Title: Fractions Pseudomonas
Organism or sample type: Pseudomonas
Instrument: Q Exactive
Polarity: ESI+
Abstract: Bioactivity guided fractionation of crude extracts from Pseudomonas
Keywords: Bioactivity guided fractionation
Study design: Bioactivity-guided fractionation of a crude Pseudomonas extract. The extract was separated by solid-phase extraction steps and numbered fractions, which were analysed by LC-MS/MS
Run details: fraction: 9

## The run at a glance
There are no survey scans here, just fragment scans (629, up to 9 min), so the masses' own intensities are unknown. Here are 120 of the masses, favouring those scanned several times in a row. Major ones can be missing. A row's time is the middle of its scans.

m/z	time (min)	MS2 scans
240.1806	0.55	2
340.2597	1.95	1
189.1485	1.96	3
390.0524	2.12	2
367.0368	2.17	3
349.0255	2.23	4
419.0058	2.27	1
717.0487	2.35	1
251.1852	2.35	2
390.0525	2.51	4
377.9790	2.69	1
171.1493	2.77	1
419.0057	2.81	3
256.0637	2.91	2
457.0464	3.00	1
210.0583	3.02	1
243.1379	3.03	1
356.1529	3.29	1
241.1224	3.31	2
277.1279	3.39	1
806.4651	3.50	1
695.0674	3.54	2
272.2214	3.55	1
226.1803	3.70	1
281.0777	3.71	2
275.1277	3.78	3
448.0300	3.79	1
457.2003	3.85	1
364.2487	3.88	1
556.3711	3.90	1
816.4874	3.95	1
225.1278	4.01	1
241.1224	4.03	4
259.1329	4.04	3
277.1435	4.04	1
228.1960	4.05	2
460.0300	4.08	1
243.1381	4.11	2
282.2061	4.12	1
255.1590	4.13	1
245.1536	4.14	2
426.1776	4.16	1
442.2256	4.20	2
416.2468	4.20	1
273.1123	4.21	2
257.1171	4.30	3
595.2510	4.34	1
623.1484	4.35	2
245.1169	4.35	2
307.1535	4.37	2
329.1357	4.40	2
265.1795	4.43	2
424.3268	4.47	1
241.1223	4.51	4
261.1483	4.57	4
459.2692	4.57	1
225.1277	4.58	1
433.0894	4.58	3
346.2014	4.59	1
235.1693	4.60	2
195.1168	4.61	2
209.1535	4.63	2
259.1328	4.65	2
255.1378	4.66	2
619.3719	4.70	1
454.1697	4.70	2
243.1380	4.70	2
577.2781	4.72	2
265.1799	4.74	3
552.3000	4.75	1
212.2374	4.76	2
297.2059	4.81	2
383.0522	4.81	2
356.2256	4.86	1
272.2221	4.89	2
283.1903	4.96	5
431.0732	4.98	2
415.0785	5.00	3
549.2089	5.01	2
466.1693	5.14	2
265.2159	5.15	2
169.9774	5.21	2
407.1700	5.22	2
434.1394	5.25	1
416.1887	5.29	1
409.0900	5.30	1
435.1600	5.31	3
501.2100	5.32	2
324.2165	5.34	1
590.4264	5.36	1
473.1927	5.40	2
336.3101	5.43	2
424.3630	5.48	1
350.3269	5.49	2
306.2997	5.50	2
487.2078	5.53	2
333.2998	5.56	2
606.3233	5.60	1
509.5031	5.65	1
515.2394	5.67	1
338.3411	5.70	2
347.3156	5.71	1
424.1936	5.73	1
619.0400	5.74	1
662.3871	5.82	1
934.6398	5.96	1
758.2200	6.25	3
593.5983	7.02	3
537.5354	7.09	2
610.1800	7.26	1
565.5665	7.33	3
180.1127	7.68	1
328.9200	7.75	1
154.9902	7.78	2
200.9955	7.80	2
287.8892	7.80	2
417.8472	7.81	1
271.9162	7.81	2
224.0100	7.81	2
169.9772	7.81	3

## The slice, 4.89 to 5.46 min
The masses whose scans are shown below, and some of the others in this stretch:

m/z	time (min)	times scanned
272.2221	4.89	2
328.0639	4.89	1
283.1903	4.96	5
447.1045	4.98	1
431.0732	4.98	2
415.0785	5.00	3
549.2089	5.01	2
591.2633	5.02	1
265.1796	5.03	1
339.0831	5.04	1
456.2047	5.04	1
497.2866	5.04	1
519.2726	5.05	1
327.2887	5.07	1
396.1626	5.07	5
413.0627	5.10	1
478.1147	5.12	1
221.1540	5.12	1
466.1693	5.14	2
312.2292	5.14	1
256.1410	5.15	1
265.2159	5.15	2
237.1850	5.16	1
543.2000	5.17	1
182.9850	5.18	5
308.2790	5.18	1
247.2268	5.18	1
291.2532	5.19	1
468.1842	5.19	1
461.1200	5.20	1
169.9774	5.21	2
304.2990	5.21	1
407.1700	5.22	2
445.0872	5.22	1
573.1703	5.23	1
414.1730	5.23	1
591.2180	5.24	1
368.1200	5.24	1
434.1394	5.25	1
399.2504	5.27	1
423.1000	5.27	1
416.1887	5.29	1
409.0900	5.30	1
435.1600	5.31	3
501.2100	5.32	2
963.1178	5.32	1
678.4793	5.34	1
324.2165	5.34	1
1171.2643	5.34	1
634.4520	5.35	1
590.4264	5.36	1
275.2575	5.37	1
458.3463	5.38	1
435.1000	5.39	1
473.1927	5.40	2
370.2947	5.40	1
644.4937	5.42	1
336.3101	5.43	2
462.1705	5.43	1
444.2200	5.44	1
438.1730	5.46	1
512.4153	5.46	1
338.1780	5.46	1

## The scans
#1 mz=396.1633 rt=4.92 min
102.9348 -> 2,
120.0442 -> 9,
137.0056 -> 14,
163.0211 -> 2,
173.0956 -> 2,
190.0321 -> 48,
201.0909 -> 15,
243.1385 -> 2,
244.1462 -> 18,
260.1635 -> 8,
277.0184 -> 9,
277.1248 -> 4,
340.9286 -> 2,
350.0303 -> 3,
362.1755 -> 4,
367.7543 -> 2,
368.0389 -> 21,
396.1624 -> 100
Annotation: Tentative composition C23H26NO3S+.
Peaks: m/z 120.0442 C7H6NO+ | m/z 137.0056 C7H5OS+ | m/z 163.0211 C9H7OS+ | m/z 173.0956 C12H13O+ | m/z 190.0321 C10H8NOS+ | m/z 201.0909 C13H13O2+ | m/z 243.1385 C16H19O2+ | m/z 244.1462 C16H20O2+• | m/z 260.1635 C16H22NO2+ | m/z 277.1248 C16H21O2S+ | m/z 362.1755 C23H24NO3+ (H2S lost) | m/z 396.1624 C23H26NO3S+ (precursor)

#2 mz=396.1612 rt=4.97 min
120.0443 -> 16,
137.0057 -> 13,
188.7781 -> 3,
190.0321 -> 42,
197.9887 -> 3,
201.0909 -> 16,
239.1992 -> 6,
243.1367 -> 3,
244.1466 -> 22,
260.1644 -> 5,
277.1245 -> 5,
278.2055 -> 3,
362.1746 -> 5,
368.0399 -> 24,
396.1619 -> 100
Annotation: Tentative composition C23H26NO3S+.
Peaks: m/z 120.0443 C7H6NO+ | m/z 137.0057 C7H5OS+ | m/z 190.0321 C10H8NOS+ | m/z 201.0909 C13H13O2+ | m/z 243.1367 C16H19O2+ | m/z 244.1466 C16H20O2+• | m/z 260.1644 C16H22NO2+ | m/z 277.1245 C16H21O2S+ | m/z 362.1746 C23H24NO3+ (H2S lost) | m/z 396.1619 C23H26NO3S+ (precursor)

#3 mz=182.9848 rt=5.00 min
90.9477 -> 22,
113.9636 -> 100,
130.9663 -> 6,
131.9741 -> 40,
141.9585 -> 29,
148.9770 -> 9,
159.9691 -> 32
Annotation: Probably not a sample metabolite as such: iron adduct ion, FeC5H7N2O2+.

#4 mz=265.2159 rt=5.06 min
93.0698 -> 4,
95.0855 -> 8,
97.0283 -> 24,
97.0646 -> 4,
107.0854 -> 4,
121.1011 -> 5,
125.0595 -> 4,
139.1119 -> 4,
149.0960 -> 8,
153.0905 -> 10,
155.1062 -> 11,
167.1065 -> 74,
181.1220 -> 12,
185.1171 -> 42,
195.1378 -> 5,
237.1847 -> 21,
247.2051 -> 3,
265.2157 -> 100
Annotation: The ion is C17H29O2+.
Peaks: m/z 93.0698 C7H9+ | m/z 95.0855 C7H11+ | m/z 97.0283 C5H5O2+ | m/z 97.0646 C6H9O+ | m/z 107.0854 C8H11+ | m/z 121.1011 C9H13+ | m/z 125.0595 C7H9O2+ | m/z 139.1119 C9H15O+ | m/z 149.0960 C10H13O+ | m/z 153.0905 C9H13O2+ | m/z 155.1062 C9H15O2+ | m/z 167.1065 C10H15O2+ (C7H14 lost) | m/z 181.1220 C11H17O2+ (C6H12 lost) | m/z 195.1378 C12H19O2+ (C5H10 lost) | m/z 237.1847 C15H25O2+ (C2H4 lost) | m/z 247.2051 C17H27O+ (H2O lost) | m/z 265.2157 C17H29O2+ (precursor)

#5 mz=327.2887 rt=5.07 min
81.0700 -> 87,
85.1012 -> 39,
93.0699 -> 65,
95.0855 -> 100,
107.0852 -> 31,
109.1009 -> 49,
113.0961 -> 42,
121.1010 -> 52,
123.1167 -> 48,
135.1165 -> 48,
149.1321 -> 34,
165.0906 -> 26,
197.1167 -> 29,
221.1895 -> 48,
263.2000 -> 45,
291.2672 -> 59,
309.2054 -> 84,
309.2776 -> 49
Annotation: The ion is C20H39O3+.
Peaks: m/z 81.0700 C6H9+ | m/z 85.1012 C6H13+ | m/z 93.0699 C7H9+ | m/z 95.0855 C7H11+ | m/z 107.0852 C8H11+ | m/z 109.1009 C8H13+ | m/z 113.0961 C7H13O+ | m/z 121.1010 C9H13+ | m/z 123.1167 C9H15+ | m/z 135.1165 C10H15+ | m/z 149.1321 C11H17+ | m/z 291.2672 C20H35O+ (2 H2O lost) | m/z 309.2776 C20H37O2+ (H2O lost)

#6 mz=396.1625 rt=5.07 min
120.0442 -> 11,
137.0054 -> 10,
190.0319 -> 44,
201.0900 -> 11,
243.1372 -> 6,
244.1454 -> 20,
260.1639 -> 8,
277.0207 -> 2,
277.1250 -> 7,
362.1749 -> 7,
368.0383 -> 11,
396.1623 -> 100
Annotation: Tentative composition C23H26NO3S+.
Peaks: m/z 120.0442 C7H6NO+ | m/z 137.0054 C7H5OS+ | m/z 190.0319 C10H8NOS+ | m/z 201.0900 C13H13O2+ | m/z 243.1372 C16H19O2+ | m/z 244.1454 C16H20O2+• | m/z 260.1639 C16H22NO2+ | m/z 277.1250 C16H21O2S+ | m/z 362.1749 C23H24NO3+ (H2S lost) | m/z 396.1623 C23H26NO3S+ (precursor)

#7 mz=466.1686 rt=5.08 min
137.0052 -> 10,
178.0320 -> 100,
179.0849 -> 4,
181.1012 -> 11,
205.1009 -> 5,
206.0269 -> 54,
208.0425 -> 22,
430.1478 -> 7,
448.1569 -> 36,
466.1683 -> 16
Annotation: The ion is C26H28NO5S+.
Peaks: m/z 137.0052 C7H5OS+ | m/z 178.0320 C9H8NOS+ | m/z 179.0849 C14H11+ | m/z 181.1012 C14H13+ | m/z 205.1009 C16H13+ | m/z 206.0269 C10H8NO2S+ | m/z 208.0425 C10H10NO2S+ | m/z 430.1478 C26H24NO3S+ (2 H2O lost) | m/z 448.1569 C26H26NO4S+ (H2O lost) | m/z 466.1683 C26H28NO5S+ (precursor)

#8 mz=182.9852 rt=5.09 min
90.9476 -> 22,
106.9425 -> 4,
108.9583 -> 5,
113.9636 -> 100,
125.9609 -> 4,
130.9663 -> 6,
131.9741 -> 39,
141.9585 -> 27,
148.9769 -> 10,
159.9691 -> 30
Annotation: Probably not a sample metabolite as such: iron adduct ion, FeC5H7N2O2+.

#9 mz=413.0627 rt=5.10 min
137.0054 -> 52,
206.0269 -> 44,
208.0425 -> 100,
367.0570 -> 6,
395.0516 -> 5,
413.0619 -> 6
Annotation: Probably not a sample metabolite as such: iron adduct ion, FeC12H23NO11+.

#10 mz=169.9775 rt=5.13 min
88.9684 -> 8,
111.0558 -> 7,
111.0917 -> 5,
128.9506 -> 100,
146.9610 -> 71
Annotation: Likely inorganic or metal-containing ion.

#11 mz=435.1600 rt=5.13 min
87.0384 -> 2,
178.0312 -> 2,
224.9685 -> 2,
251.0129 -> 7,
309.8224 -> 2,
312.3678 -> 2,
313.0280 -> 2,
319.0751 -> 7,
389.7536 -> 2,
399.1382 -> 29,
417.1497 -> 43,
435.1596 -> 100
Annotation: Precursor loses H2O to 417.1497, 2 H2O to 399.1382. Candidate ion formulas, none certain: C29H23O4+ 0.83; C23H29Cl2N2O2+ 0.12. The first would be C29H22O4 as [M+H]+. If C29H23O4+: fragment formulas: 417.1497 C29H21O3+, 399.1382 C29H19O2+.

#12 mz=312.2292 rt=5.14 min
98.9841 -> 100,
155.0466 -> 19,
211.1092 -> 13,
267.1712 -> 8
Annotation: Ion C14H35NO4P+, likely [M+NH4]+ of C14H31O4P; structure open. Class: Organic phosphoric acids and derivatives.
Peaks: m/z 98.9841 H4O4P+ | m/z 155.0466 C4H12O4P+ | m/z 211.1092 C8H20O4P+ | m/z 267.1712 C12H28O4P+ (C2H7N lost)
Structure candidates for C14H31O4P [M+NH4]+, most likely first: dibutyl hexyl phosphate, CCCCCCOP(=O)(OCCCC)OCCCC, p=0.11 | butyl ethyl octyl phosphate, CCCCCCCCOP(=O)(OCC)OCCCC, p=0.04 | something else, p=0.85

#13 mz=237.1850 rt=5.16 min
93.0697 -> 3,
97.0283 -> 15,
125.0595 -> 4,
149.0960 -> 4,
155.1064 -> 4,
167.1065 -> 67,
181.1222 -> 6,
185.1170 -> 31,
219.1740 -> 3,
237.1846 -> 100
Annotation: The ion is C15H25O2+.
Peaks: m/z 93.0697 C7H9+ | m/z 97.0283 C5H5O2+ | m/z 125.0595 C7H9O2+ | m/z 149.0960 C10H13O+ (C5H12O lost) | m/z 155.1064 C9H15O2+ (C6H10 lost) | m/z 167.1065 C10H15O2+ (C5H10 lost) | m/z 181.1222 C11H17O2+ (C4H8 lost) | m/z 219.1740 C15H23O+ (H2O lost) | m/z 237.1846 C15H25O2+ (precursor)

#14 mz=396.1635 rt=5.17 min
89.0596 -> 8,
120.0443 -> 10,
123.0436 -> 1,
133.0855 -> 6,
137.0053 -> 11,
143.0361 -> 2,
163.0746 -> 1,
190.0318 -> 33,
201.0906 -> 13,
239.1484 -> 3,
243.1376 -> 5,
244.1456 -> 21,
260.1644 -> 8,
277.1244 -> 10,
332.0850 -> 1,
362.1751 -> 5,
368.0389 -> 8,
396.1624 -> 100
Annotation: Tentative composition C23H26NO3S+.
Peaks: m/z 120.0443 C7H6NO+ | m/z 123.0436 C7H7O2+ | m/z 137.0053 C7H5OS+ | m/z 163.0746 C10H11O2+ | m/z 190.0318 C10H8NOS+ | m/z 201.0906 C13H13O2+ | m/z 243.1376 C16H19O2+ | m/z 244.1456 C16H20O2+• | m/z 260.1644 C16H22NO2+ | m/z 277.1244 C16H21O2S+ | m/z 362.1751 C23H24NO3+ (H2S lost) | m/z 396.1624 C23H26NO3S+ (precursor)

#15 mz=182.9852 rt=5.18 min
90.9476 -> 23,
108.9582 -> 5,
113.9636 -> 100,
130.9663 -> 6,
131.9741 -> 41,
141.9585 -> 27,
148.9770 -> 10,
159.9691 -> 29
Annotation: Likely inorganic or metal-containing ion.

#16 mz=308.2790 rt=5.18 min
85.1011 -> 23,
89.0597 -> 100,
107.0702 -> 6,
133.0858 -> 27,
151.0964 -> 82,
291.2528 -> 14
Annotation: [M+NH4]+ of C16H34O4; a weak lead is 2-[2-(2-decoxyethoxy)ethoxy]ethanol, CCCCCCCCCCOCCOCCOCCO or something close to it.
Peaks: m/z 85.1011 C6H13+ | m/z 107.0702 C4H11O3+ | m/z 151.0964 C6H15O4+ | m/z 291.2528 C16H35O4+ (NH3 lost)

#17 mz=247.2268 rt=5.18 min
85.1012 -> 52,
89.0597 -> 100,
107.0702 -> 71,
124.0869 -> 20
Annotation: [M+H]+ of C14H30O3; a weak lead is 2-(2-decoxyethoxy)ethanol, CCCCCCCCCCOCCOCCO or something close to it.
Peaks: m/z 85.1012 C6H13+ | m/z 107.0702 C4H11O3+

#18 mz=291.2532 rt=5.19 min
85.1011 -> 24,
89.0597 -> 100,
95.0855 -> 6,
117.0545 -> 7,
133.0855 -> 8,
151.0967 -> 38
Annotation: Comes out with scan 16, and the two masses fit one molecule, C16H34O4, as [M+NH4]+ there and [M+H]+ here. That would make the ion C16H35O4+.
Peaks: m/z 85.1011 C6H13+ | m/z 95.0855 C7H11+ | m/z 117.0545 C5H9O3+ | m/z 151.0967 C6H15O4+

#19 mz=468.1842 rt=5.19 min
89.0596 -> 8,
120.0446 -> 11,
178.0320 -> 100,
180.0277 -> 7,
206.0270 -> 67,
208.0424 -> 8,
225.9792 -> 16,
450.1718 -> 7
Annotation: Tentative composition C26H30NO5S+.
Peaks: m/z 120.0446 C7H6NO+ | m/z 178.0320 C9H8NOS+ | m/z 206.0270 C10H8NO2S+ | m/z 208.0424 C10H10NO2S+ | m/z 450.1718 C26H28NO4S+ (H2O lost)
Structure candidates for C26H29NO5S [M+H]+, most likely first: CCOC(=O)CC1CCc2cc(OCCCOc3ccc(-c4nccs4)cc3OC)ccc21, p=0.18 | something else, p=0.82

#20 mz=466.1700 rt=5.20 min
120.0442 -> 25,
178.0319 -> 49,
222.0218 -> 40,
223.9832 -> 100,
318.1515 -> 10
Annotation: Tentative composition C26H28NO5S+. A better scan would help confirm this.
Peaks: m/z 120.0442 C7H6NO+ | m/z 178.0319 C9H8NOS+ | m/z 222.0218 C10H8NO3S+ | m/z 318.1515 C18H24NO2S+

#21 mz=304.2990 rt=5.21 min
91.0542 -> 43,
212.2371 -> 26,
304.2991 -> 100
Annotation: [M]+ of C21H38N: Benzododecinium, CCCCCCCCCCCC[N+](C)(C)Cc1ccccc1, or an isomer much like it. Class: Benzene and substituted derivatives.
Peaks: m/z 91.0542 C7H7+ | m/z 212.2371 C14H30N+ (C7H8 lost) | m/z 304.2991 C21H38N+ (precursor)

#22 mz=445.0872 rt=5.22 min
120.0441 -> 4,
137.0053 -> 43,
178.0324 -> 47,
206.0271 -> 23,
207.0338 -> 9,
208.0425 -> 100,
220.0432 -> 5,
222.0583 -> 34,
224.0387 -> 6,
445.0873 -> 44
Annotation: Tentative composition C21H21N2O5S2+.
Peaks: m/z 120.0441 C7H6NO+ | m/z 137.0053 C7H5OS+ | m/z 178.0324 C9H8NOS+ | m/z 206.0271 C10H8NO2S+ | m/z 208.0425 C10H10NO2S+ | m/z 220.0432 C11H10NO2S+ | m/z 222.0583 C11H12NO2S+ | m/z 445.0873 C21H21N2O5S2+ (precursor)

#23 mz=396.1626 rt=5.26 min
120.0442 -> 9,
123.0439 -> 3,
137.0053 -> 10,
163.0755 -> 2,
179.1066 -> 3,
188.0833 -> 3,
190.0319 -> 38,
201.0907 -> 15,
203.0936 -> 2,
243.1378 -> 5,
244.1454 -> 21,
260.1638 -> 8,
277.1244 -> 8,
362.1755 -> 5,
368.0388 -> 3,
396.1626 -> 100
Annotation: Tentative composition C23H26NO3S+.
Peaks: m/z 120.0442 C7H6NO+ | m/z 123.0439 C7H7O2+ | m/z 137.0053 C7H5OS+ | m/z 163.0755 C10H11O2+ | m/z 179.1066 C11H15O2+ | m/z 190.0319 C10H8NOS+ | m/z 201.0907 C13H13O2+ | m/z 243.1378 C16H19O2+ | m/z 244.1454 C16H20O2+• | m/z 260.1638 C16H22NO2+ | m/z 277.1244 C16H21O2S+ | m/z 362.1755 C23H24NO3+ (H2S lost) | m/z 396.1626 C23H26NO3S+ (precursor)

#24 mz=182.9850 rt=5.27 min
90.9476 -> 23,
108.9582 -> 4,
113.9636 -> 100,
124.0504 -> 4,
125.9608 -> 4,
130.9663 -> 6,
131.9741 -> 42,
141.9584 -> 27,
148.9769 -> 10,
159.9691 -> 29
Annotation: Likely inorganic or metal-containing ion.

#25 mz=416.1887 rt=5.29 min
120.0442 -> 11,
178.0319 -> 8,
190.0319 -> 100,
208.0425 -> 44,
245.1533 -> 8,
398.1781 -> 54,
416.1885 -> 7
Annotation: Precursor loses H2O to 398.1781. Candidate ion formulas, none certain: C17H31NNaO9+ 0.75; C23H30NO4S+ 0.21. The first would be C17H31NO9 as [M+Na]+. If C17H31NNaO9+: fragment formulas: 398.1781 C17H29NNaO8+, 245.1533 C16H21O2+, 208.0425 C4H11NNaO7+, 190.0319 C4H9NNaO6+, 178.0319 C3H9NNaO6+, 120.0442 C7H6NO+.

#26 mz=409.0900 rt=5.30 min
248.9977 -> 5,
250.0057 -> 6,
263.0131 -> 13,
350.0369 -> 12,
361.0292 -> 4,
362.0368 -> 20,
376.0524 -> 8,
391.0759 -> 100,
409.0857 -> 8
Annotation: Candidate ion formulas, none certain: C20H20Cl2FN2O2+ 0.50. The first would be C20H19Cl2FN2O2 as [M+H]+. If C20H20Cl2FN2O2+: assigned product ions: 391.0759 C20H18Cl2FN2O+, 361.0292 C18H12Cl2FN2O+, 263.0131 C13H9Cl2N2+, 250.0057 C12H6ClFNO2+.

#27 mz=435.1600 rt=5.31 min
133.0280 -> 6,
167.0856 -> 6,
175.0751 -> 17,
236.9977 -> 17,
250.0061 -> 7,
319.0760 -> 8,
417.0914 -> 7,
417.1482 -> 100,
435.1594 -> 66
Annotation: Precursor loses H2O to 417.1482. Candidate ion formulas, none certain: C17H27N2O11+ 0.81; C24H28NaO4S+ 0.12. The first would be C17H26N2O11 as [M+H]+. If C17H27N2O11+: peaks explained: 417.1482 C17H25N2O10+, 319.0760 C11H15N2O9+, 236.9977 C5H5N2O9+, 175.0751 C11H11O2+, 167.0856 C13H11+, 133.0280 C8H5O2+.

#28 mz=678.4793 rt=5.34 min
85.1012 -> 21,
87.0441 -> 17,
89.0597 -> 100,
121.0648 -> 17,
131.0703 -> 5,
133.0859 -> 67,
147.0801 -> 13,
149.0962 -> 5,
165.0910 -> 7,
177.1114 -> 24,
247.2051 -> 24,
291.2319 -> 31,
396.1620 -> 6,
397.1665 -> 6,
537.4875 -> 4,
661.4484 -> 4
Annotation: [M+NH4]+ of C35H64O11; a weak lead is CCCCCCCCCc1ccc(OCCOCCOCCOCCOCCOCCOCCOCCOCCOCCO)cc1 or something close to it. Class: Phenol ethers.
Peaks: m/z 85.1012 C6H13+ | m/z 87.0441 C4H7O2+ | m/z 89.0597 C4H9O2+ | m/z 121.0648 C8H9O+ | m/z 131.0703 C6H11O3+ | m/z 133.0859 C6H13O3+ | m/z 147.0801 C10H11O+ | m/z 149.0962 C10H13O+ | m/z 165.0910 C10H13O2+ | m/z 177.1114 C8H17O4+ | m/z 247.2051 C17H27O+ | m/z 291.2319 C19H31O2+ | m/z 537.4875 C34H65O4+ | m/z 661.4484 C35H65O11+ (NH3 lost)
Structure candidates for C35H64O11 [M+NH4]+, most likely first: CCCCCCCCCc1ccc(OCCOCCOCCOCCOCCOCCOCCOCCOCCOCCO)cc1, p=0.18 | CCCCCCC(C)(C)c1ccc(OCCOCCOCCOCCOCCOCCOCCOCCOCCOCCO)cc1, p=0.14 | CC(C)CC(C)CC(C)c1ccc(OCCOCCOCCOCCOCCOCCOCCOCCOCCOCCO)cc1, p=0.06 | something else, p=0.62

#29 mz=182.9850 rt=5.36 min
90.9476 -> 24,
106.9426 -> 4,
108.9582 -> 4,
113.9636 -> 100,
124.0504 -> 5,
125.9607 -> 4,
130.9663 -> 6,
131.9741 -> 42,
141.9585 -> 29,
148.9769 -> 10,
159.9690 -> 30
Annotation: Probably not a sample metabolite as such: iron adduct ion, FeC5H7N2O2+.

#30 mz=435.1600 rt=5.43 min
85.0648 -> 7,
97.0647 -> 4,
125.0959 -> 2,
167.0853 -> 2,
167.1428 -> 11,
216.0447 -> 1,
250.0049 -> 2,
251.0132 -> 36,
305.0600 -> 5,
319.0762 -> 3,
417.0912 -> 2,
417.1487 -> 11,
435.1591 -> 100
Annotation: Precursor loses H2O to 417.1487. Candidate ion formulas, none certain: C17H27N2O11+ 0.70; C23H29Cl2N2O2+ 0.20. The first would be C17H26N2O11 as [M+H]+. If C17H27N2O11+: fragments: 417.1487 C17H25N2O10+, 319.0762 C11H15N2O9+, 305.0600 C10H13N2O9+, 251.0132 C6H7N2O9+, 167.1428 C11H19O+, 167.0853 C13H11+, 125.0959 C8H13O+, 97.0647 C6H9O+, 85.0648 C5H9O+.

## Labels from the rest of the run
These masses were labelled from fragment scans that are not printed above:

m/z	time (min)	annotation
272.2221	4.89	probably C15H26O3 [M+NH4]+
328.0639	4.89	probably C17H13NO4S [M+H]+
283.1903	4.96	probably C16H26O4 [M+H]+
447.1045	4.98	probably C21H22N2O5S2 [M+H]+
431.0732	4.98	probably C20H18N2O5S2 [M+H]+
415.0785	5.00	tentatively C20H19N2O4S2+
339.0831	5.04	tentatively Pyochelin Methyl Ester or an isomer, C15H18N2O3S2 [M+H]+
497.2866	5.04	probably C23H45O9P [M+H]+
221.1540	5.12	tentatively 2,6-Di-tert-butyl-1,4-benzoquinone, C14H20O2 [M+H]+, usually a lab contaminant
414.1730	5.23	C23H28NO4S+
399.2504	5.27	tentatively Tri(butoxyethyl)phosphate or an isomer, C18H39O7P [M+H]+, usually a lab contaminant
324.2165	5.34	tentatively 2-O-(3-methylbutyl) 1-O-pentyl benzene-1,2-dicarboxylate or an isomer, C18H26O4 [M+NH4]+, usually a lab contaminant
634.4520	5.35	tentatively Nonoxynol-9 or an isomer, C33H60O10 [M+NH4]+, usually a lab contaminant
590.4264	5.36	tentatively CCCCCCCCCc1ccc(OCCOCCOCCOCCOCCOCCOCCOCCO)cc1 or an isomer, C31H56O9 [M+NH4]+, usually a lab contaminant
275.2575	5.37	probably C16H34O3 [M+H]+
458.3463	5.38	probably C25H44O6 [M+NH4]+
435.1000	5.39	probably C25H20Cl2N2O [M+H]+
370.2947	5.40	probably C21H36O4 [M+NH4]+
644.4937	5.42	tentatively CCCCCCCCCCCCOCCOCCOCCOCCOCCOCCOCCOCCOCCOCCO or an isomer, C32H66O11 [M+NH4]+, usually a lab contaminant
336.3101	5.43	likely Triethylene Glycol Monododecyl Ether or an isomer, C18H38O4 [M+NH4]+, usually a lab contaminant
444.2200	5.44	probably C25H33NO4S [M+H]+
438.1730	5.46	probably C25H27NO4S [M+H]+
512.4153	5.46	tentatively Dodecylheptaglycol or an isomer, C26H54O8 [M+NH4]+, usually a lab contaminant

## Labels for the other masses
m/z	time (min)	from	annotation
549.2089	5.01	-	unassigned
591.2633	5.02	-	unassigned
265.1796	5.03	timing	probably [M+H-H2O]+ of the molecule that gives 283.1903 (C16H26O4)
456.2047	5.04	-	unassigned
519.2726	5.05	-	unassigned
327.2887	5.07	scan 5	C20H39O3+
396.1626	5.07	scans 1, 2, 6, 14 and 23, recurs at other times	tentatively C23H26NO3S+ (perhaps background, or a peak's tail)
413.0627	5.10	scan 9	probably an iron adduct ion
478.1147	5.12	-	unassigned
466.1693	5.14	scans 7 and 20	C26H28NO5S+
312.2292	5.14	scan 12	probably C14H31O4P [M+NH4]+
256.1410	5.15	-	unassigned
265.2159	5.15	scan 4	C17H29O2+
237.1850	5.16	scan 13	C15H25O2+
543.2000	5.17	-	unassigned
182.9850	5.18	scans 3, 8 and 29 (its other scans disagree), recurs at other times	probably an iron adduct ion (perhaps background, or a peak's tail)
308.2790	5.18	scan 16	tentatively 2-[2-(2-decoxyethoxy)ethoxy]ethanol or an isomer, C16H34O4 [M+NH4]+, usually a lab contaminant
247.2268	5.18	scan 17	tentatively 2-(2-decoxyethoxy)ethanol or an isomer, C14H30O3 [M+H]+, usually a lab contaminant
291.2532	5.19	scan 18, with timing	probably [M+H]+ of the molecule that gives 308.2790 (tentatively 2-[2-(2-decoxyethoxy)ethoxy]ethanol or an isomer), usually a lab contaminant
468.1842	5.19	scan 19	tentatively C26H30NO5S+
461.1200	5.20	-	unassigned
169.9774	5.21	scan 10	probably an inorganic or metal-containing ion
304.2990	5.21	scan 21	Benzododecinium or an isomer, C21H38N [M]+, usually a lab contaminant
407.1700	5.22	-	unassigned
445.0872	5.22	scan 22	tentatively C21H21N2O5S2+
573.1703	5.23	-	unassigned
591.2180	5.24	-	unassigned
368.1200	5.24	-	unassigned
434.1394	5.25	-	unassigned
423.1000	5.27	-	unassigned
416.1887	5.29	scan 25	unassigned
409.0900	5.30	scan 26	unassigned
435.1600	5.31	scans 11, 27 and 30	unassigned
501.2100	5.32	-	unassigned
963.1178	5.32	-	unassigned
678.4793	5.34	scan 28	tentatively CCCCCCCCCc1ccc(OCCOCCOCCOCCOCCOCCOCCOCCOCCOCCO)cc1 or an isomer, C35H64O11 [M+NH4]+, usually a lab contaminant
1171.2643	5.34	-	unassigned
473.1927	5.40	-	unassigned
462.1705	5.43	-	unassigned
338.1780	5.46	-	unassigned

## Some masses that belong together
- At 4.96 min, 2 masses probably come from one molecule, C16H26O4: 283.1903 [M+H]+ and 265.1796 [M+H-H2O]+.
- At 5.18 min, 2 masses probably come from one molecule, tentatively 2-[2-(2-decoxyethoxy)ethoxy]ethanol or an isomer (C16H34O4), usually a lab contaminant: 308.2790 [M+NH4]+ and 291.2532 [M+H]+.